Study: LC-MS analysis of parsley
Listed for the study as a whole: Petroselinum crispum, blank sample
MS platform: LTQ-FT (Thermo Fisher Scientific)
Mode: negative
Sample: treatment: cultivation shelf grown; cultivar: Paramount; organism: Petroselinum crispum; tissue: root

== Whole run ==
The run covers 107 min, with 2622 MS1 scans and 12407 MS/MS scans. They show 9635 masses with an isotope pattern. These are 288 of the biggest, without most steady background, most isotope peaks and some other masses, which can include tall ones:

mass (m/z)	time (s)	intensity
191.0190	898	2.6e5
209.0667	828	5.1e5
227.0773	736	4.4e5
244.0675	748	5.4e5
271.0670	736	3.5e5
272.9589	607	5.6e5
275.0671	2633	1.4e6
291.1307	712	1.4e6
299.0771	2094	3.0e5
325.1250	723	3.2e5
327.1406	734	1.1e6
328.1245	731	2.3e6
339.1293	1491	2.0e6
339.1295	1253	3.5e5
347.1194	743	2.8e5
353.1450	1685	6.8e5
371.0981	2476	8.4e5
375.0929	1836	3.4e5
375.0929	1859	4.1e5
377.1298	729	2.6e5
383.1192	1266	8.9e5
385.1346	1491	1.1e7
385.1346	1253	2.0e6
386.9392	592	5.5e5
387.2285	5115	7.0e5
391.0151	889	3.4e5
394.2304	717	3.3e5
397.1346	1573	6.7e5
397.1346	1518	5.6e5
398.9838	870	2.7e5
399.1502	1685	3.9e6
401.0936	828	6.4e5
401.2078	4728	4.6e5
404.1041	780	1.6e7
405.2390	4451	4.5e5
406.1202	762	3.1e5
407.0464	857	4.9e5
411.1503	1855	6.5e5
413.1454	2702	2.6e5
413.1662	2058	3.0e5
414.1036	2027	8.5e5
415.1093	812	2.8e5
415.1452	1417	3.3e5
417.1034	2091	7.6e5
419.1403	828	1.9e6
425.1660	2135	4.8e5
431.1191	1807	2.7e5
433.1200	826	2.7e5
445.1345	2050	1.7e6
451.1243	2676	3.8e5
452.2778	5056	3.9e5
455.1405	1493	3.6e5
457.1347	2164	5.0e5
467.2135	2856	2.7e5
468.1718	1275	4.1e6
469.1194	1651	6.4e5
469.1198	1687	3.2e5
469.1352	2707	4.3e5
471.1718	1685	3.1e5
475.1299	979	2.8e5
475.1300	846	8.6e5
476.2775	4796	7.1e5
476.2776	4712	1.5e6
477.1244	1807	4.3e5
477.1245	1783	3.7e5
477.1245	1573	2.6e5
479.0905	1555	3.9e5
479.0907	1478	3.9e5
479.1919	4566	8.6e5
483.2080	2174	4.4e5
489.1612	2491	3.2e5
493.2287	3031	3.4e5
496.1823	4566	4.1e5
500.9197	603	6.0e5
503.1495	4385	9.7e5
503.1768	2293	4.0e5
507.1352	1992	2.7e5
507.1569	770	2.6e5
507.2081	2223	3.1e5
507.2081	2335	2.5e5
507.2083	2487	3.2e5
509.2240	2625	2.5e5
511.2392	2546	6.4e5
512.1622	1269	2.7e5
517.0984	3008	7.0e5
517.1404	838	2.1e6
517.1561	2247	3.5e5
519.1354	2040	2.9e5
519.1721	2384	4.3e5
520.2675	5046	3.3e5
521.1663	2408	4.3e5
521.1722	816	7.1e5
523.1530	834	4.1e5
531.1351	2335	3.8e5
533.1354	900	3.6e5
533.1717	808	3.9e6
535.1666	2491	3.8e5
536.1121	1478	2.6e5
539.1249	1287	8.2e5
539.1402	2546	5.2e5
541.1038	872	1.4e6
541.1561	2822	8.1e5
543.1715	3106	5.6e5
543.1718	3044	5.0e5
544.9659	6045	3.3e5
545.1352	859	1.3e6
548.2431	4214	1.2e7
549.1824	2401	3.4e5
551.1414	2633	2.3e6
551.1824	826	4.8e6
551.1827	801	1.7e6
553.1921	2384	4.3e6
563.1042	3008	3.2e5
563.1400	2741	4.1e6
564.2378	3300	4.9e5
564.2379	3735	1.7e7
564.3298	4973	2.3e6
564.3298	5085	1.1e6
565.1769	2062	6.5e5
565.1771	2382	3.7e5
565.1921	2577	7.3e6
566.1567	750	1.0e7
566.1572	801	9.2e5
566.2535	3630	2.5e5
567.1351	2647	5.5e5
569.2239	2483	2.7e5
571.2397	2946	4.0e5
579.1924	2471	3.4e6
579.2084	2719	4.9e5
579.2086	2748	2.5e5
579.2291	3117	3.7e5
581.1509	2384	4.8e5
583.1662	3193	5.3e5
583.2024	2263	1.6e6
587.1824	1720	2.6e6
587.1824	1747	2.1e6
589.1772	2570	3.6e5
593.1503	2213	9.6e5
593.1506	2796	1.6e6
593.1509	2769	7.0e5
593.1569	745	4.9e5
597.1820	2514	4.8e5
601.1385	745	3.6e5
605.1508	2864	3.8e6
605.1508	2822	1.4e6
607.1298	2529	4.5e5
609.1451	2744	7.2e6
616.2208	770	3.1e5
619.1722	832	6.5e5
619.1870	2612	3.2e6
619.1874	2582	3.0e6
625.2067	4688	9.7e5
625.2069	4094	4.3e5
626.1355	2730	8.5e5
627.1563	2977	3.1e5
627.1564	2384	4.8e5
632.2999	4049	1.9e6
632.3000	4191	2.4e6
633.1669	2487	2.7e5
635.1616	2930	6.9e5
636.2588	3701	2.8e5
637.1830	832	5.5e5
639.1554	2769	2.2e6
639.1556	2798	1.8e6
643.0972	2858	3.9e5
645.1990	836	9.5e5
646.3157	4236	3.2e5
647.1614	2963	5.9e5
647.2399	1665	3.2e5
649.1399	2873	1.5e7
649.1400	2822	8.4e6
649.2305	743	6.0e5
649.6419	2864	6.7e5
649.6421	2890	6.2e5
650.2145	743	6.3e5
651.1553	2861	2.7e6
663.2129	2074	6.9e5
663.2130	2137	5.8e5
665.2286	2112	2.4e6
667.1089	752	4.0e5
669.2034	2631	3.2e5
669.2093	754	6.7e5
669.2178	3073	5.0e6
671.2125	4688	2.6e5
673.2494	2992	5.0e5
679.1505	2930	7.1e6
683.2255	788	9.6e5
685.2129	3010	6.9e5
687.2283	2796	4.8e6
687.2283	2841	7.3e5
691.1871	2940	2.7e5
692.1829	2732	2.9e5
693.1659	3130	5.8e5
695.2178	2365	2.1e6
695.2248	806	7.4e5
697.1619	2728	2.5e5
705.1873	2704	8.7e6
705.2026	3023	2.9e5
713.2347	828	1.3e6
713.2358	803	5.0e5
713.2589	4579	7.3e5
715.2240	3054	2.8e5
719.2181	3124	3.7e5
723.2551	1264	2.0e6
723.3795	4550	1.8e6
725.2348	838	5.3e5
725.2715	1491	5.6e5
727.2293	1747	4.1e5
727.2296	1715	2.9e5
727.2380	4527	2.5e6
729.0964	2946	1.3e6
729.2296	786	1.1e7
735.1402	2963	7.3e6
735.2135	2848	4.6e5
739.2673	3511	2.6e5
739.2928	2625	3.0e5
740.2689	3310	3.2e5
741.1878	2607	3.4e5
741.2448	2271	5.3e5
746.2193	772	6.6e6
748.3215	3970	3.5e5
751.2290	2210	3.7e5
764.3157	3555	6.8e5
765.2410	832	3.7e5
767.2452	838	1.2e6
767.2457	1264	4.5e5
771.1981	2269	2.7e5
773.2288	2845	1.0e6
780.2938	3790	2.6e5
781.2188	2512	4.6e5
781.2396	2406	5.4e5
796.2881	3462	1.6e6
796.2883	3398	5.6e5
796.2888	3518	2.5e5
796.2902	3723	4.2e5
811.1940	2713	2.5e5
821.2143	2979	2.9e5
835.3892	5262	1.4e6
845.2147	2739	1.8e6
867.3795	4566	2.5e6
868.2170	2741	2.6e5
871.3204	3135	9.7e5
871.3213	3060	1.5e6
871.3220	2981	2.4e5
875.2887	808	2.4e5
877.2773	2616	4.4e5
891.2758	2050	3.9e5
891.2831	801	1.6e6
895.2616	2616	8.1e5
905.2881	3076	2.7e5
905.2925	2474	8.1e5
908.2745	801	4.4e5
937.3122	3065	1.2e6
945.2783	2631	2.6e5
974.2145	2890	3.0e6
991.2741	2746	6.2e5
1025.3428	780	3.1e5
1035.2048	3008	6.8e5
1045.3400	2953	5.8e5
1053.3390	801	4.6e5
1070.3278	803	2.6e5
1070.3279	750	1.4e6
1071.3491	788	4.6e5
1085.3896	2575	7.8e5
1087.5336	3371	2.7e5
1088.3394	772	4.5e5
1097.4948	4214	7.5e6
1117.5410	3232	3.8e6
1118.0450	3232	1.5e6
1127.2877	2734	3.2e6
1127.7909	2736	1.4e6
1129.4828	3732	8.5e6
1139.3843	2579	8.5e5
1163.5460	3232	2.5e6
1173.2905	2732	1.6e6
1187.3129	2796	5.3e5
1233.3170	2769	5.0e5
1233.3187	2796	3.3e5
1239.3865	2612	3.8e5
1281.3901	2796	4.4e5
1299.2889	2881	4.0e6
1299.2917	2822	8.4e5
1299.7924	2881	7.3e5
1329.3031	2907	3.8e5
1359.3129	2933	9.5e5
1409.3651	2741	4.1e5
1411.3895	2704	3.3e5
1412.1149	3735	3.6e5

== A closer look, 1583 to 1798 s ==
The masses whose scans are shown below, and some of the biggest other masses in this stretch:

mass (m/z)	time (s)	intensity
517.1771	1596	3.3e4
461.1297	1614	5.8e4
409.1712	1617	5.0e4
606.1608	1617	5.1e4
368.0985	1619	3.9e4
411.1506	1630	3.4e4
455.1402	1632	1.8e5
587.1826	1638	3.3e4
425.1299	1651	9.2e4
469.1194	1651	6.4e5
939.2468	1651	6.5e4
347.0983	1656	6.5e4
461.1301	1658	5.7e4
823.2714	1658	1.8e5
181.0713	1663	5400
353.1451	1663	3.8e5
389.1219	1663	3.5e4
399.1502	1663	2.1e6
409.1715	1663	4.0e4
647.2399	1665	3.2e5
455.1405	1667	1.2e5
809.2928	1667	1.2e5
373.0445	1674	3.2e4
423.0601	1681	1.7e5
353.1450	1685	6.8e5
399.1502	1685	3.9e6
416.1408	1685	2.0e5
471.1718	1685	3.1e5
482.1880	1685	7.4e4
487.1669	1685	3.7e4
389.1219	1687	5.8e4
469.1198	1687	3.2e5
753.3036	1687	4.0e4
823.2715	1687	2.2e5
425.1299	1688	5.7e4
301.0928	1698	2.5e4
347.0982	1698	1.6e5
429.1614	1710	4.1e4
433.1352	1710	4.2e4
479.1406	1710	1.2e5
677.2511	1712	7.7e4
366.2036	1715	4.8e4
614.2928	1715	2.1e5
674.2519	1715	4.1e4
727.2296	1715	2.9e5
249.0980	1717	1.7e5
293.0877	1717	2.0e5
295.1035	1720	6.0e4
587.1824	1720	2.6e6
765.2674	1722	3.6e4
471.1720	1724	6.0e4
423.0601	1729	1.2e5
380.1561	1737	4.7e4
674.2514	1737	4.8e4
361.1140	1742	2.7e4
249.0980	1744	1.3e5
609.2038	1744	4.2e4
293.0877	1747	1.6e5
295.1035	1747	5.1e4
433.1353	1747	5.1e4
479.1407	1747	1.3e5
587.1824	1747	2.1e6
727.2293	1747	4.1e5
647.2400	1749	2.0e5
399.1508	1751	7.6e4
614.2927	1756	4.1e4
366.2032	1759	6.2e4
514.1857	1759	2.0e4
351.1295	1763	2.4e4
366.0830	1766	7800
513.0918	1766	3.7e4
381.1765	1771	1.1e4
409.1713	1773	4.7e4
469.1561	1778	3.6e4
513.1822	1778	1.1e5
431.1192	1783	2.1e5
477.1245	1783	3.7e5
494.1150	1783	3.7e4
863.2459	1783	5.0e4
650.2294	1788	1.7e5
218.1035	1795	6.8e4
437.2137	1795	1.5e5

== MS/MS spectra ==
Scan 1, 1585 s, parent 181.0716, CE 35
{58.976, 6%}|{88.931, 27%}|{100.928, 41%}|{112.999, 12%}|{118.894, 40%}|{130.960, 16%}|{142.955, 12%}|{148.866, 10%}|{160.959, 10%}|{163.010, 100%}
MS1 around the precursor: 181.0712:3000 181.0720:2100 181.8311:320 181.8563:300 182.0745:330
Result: Ion formula probably C6H13O6-. Much of the strong signal is not assigned to this ion.

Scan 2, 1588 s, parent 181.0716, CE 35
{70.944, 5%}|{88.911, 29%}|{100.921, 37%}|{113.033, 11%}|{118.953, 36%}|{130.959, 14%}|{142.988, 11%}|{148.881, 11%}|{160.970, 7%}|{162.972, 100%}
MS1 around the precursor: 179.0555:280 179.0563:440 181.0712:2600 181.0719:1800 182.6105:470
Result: Ion formula probably C6H13O6-. Much of the strong signal is not assigned to this ion.

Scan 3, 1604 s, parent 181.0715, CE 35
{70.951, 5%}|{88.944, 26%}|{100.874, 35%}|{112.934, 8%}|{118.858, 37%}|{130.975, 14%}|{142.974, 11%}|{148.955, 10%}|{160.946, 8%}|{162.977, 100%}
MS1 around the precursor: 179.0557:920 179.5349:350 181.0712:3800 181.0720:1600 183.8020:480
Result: Ion formula probably C6H13O6-. Much of the strong signal is not assigned to this ion.

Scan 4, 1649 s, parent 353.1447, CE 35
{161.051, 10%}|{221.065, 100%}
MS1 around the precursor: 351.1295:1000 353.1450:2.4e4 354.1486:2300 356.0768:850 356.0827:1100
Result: Ion formula probably C14H25O10-. A better scan would help confirm this.

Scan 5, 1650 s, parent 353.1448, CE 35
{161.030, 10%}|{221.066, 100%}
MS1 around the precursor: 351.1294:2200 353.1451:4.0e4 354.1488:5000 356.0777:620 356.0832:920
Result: Ion formula probably C14H25O10-. Estimated probability 0.71.
Assigned peaks: 221.066: C8H13O7-

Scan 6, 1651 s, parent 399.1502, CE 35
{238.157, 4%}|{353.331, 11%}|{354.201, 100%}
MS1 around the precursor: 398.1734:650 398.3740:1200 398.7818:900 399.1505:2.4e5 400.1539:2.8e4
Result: Appears at about the same time as scan 4, and the two masses fit one molecule, C14H26O10, as [M-H]- there and [M+HCOO]- here. So this ion is probably C15H27O12-.

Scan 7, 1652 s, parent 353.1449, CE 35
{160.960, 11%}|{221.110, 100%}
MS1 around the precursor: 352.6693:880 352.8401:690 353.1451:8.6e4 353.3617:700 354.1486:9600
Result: Ion formula probably C14H25O10-. A better scan would help confirm this. Much of the strong signal is not assigned to this ion.

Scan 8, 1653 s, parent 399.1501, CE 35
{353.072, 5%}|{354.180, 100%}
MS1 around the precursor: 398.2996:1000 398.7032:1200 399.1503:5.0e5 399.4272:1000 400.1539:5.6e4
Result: Comes out with scan 4, and the two masses fit one molecule, C14H26O10, as [M-H]- there and [M+HCOO]- here. The ion is then C15H27O12-.

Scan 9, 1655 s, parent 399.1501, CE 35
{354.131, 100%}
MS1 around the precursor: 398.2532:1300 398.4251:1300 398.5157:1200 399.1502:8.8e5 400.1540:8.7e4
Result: Appears at about the same time as scan 4, and together they fit one molecule, C14H26O10, as [M-H]- there and [M+HCOO]- here. The ion is then C15H27O12-.

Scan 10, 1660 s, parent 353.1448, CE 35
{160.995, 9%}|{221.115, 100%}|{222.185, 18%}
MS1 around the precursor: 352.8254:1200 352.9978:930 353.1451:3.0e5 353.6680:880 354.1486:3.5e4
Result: Ion formula probably C14H25O10-. A better scan would help confirm this. Much of the strong signal is not assigned to this ion.

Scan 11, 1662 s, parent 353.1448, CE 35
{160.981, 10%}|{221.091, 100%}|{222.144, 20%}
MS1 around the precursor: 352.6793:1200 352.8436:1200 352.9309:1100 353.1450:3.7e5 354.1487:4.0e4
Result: Ion formula probably C14H25O10-. A better scan would help confirm this. Much of the strong signal is not assigned to this ion.

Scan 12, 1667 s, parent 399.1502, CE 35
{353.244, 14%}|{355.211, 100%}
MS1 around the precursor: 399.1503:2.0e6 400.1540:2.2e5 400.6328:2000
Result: This mass peaks at the same time as that of scan 4, and the two masses fit one molecule, C14H26O10, as [M-H]- there and [M+HCOO]- here. That would make the ion C15H27O12-.

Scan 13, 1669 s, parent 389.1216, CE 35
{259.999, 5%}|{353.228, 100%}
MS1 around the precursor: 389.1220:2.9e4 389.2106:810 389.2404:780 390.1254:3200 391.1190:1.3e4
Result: This mass peaks at the same time as that of scan 4, and the two masses fit one molecule, C14H26O10, as [M-H]- there and [M+Cl]- here. So this ion is probably C14H26ClO10-.

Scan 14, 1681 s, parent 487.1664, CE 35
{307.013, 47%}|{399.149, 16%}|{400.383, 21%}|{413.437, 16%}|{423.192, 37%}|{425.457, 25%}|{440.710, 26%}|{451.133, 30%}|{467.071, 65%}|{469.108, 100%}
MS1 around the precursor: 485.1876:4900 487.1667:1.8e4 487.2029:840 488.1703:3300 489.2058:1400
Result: Ion formula probably C18H31O15-. This ion alone may not settle the call. Much of the strong signal is not assigned to this ion.

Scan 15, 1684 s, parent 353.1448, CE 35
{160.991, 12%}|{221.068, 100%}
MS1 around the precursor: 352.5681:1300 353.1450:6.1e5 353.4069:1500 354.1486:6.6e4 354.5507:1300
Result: Ion formula probably C14H25O10-. This ion alone may not settle the call.

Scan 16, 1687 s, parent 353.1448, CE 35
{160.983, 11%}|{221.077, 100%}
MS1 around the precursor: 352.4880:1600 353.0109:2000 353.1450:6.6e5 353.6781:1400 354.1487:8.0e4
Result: Ion formula probably C14H25O10-. This ion alone may not settle the call. Much of the strong signal is not assigned to this ion.

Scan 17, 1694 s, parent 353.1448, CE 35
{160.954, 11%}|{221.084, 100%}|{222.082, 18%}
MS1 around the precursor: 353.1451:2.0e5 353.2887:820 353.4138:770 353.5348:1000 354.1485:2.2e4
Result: Ion formula probably C14H25O10-. This ion alone may not settle the call.

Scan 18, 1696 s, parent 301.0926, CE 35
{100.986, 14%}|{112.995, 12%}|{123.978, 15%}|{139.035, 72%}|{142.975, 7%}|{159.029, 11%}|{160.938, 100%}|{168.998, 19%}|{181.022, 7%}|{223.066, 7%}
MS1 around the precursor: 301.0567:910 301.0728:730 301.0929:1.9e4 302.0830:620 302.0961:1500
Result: Ion formula probably C13H17O8-. This ion alone may not settle the call. Much of the strong signal is not assigned to this ion.

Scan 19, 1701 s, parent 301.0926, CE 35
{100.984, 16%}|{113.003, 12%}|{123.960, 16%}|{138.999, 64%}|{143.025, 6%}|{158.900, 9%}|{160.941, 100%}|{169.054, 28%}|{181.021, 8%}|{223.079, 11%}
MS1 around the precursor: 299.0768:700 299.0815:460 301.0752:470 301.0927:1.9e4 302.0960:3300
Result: Ion formula probably C13H17O8-. This ion alone may not settle the call. Much of the strong signal is not assigned to this ion.

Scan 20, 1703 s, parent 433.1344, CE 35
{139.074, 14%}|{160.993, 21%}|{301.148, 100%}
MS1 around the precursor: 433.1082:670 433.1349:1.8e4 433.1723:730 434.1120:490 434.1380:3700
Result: Ion formula probably C18H25O12-. A better scan would help confirm this. Much of the strong signal is not assigned to this ion.

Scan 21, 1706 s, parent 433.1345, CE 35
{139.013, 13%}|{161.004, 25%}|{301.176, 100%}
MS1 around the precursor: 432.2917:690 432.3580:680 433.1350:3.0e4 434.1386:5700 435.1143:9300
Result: Ion formula probably C18H25O12-. A better scan would help confirm this. Much of the strong signal is not assigned to this ion.

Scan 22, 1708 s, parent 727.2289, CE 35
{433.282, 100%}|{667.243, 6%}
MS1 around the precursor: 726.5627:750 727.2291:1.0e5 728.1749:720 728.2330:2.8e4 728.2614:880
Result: Formula candidates: C29H43O21-, score 0.80. The first would be C29H44O21 as [M-H]-.

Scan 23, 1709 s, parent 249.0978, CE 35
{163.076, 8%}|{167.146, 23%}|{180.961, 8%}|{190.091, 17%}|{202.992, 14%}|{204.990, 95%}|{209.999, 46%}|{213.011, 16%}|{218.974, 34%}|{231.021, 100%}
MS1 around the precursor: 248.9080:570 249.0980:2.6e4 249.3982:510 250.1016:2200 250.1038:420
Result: Ion formula probably C10H17O7-. Much of the strong signal is not assigned to this ion.

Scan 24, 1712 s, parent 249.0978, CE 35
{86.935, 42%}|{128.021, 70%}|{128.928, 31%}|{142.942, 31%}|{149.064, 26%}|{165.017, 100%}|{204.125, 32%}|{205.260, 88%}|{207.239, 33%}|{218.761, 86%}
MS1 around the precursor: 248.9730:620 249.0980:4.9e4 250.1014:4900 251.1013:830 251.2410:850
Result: Ion formula probably C10H17O7-. This ion alone may not settle the call. Much of the strong signal is not assigned to this ion.

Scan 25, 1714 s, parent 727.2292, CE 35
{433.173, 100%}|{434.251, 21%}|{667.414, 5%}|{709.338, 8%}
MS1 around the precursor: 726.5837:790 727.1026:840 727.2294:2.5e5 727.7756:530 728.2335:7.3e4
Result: Formula candidates: C23H44N4O20P-, score 0.30.

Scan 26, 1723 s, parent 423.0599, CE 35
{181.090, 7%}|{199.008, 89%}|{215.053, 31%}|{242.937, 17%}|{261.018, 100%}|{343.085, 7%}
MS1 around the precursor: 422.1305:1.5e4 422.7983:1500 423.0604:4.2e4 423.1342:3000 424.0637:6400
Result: Ion formula C15H19O12S-; adduct and structure open. A better scan would help confirm this.

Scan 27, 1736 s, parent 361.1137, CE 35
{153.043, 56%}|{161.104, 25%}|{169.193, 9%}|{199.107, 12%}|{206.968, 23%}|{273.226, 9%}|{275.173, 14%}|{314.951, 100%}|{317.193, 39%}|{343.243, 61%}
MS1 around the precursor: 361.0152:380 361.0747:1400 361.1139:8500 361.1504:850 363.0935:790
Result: Ion formula probably C15H21O10-. A better scan would help confirm this. Much of the strong signal is not assigned to this ion.

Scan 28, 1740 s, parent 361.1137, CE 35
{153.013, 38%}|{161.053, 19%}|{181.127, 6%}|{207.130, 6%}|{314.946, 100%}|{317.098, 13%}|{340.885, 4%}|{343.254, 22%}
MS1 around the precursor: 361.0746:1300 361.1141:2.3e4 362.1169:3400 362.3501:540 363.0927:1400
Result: Ion formula probably C15H21O10-. A better scan would help confirm this. Much of the strong signal is not assigned to this ion.

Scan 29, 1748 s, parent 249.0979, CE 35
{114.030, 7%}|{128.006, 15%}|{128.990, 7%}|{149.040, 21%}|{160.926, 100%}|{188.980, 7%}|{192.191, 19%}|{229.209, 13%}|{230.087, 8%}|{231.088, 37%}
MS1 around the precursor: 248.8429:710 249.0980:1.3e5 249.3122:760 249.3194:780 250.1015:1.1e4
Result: Ion formula probably C10H17O7-. Much of the strong signal is not assigned to this ion.

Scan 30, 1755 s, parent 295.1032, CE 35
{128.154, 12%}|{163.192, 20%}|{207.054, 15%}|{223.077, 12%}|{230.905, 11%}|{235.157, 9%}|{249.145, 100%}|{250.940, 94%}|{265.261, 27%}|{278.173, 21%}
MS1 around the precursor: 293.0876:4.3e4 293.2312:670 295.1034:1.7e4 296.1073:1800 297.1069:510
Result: Ion formula probably C11H19O9-. This ion alone may not settle the call. Much of the strong signal is not assigned to this ion.

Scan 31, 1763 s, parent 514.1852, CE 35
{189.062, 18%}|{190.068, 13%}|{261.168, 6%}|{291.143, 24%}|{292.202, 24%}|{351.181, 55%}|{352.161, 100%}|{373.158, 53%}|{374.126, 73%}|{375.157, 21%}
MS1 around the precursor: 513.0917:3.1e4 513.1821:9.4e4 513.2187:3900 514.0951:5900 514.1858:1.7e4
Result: Formula candidates: C22H32N3O9S-, score 0.14.

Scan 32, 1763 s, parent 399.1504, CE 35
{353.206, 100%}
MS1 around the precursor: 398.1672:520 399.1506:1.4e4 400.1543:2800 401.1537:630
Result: Ion formula C15H27O12-; adduct and structure open. A better scan would help confirm this. Much of the strong signal is not assigned to this ion.

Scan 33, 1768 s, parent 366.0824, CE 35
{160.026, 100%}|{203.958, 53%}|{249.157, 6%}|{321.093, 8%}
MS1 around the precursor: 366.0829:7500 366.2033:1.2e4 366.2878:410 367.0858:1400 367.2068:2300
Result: No annotation. The spectrum may be mixed.

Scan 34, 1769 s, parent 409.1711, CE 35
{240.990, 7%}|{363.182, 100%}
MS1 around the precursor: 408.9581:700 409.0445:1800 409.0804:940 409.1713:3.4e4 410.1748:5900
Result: Ion formula probably C17H29O11-. A better scan would help confirm this. Much of the strong signal is not assigned to this ion.

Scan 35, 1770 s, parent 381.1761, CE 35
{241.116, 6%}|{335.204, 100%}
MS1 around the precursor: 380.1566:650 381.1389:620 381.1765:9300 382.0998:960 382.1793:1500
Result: Ion formula probably C16H29O10-. This ion alone may not settle the call. Much of the strong signal is not assigned to this ion.

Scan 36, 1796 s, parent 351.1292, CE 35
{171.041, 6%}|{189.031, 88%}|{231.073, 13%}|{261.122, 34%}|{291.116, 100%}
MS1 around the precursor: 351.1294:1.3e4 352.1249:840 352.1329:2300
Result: Ion formula probably C14H23O10-. A better scan would help confirm this. Much of the strong signal is not assigned to this ion.

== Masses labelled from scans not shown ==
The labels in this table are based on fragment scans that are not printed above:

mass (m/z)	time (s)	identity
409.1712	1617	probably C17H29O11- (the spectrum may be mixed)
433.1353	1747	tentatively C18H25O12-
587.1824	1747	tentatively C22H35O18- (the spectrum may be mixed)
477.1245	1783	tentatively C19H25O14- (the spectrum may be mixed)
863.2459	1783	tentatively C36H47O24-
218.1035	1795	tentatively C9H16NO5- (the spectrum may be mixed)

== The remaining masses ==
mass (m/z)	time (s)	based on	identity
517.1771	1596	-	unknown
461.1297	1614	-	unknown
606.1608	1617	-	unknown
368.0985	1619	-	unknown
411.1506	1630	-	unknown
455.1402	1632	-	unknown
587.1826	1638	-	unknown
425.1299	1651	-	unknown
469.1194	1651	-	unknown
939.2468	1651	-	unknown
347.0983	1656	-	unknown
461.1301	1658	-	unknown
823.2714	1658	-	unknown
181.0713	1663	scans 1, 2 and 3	tentatively C6H13O6- (the spectrum may be mixed)
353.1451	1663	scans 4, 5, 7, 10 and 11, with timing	probably [M-H]- of the molecule that gives 399.1502 (tentatively C14H26O10)
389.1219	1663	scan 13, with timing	probably [M+Cl]- of the molecule that gives 399.1502 (tentatively C14H26O10)
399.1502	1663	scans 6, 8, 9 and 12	tentatively C15H27O12- (the spectrum may be mixed), which with 353.1451 and 389.1219 fits [M+HCOO]- of C14H26O10
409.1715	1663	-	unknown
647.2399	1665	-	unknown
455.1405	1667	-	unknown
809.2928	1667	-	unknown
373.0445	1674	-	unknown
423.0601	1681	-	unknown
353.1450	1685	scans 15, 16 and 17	tentatively C14H25O10-, which with 399.1502, 389.1219 and 416.1408 fits [M-H]- of C14H26O10
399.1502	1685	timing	probably [M+HCOO]- of the molecule that gives 353.1450 (tentatively C14H26O10)
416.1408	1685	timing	probably [M+NO3]- of the molecule that gives 353.1450 (tentatively C14H26O10)
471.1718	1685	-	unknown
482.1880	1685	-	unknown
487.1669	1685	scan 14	tentatively C18H31O15- (the spectrum may be mixed)
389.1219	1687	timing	probably [M+Cl]- of the molecule that gives 353.1450 (tentatively C14H26O10)
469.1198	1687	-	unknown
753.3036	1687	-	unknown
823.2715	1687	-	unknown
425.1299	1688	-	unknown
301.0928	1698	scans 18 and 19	tentatively C13H17O8- (the spectrum may be mixed)
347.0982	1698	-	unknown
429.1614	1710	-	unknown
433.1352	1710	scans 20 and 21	tentatively C18H25O12- (the spectrum may be mixed)
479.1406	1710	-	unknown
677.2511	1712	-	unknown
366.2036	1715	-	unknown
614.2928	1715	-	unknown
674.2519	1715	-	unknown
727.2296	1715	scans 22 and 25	unknown
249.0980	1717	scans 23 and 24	tentatively C10H17O7- (the spectrum may be mixed)
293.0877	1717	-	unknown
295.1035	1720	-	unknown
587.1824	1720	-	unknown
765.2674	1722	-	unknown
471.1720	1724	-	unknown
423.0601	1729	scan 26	probably C15H19O12S-
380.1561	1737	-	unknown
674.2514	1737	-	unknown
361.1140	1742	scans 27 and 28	tentatively C15H21O10- (the spectrum may be mixed)
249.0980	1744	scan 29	tentatively C10H17O7- (the spectrum may be mixed)
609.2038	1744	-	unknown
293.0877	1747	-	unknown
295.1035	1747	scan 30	tentatively C11H19O9- (the spectrum may be mixed)
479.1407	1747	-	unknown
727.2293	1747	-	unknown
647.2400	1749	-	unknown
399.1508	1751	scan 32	probably C15H27O12- (the spectrum may be mixed)
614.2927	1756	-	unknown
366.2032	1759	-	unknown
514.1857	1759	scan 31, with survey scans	probably an isotope peak of 513.1823
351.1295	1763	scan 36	tentatively C14H23O10- (the spectrum may be mixed)
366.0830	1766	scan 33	unknown
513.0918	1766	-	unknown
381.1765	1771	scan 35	tentatively C16H29O10- (the spectrum may be mixed)
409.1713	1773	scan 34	tentatively C17H29O11- (the spectrum may be mixed)
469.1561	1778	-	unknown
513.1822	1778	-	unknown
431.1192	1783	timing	probably [M-H]- of the molecule that gives 477.1245 (tentatively C18H24O12)
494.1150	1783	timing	probably [M+NO3]- of the molecule that gives 477.1245 (tentatively C18H24O12)
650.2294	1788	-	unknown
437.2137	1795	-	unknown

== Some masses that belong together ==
- At 1663 s, 3 masses probably come from one molecule, C14H26O10: 399.1502 [M+HCOO]-, 353.1451 [M-H]- and 389.1219 [M+Cl]-.
- At 1685 s, 4 masses probably come from one molecule, C14H26O10: 353.1450 [M-H]-, 399.1502 [M+HCOO]-, 389.1219 [M+Cl]- and 416.1408 [M+NO3]-.
- At 1783 s, 3 masses probably come from one molecule, C18H24O12: 477.1245 [M+HCOO]-, 431.1192 [M-H]- and 494.1150 [M+NO3]-.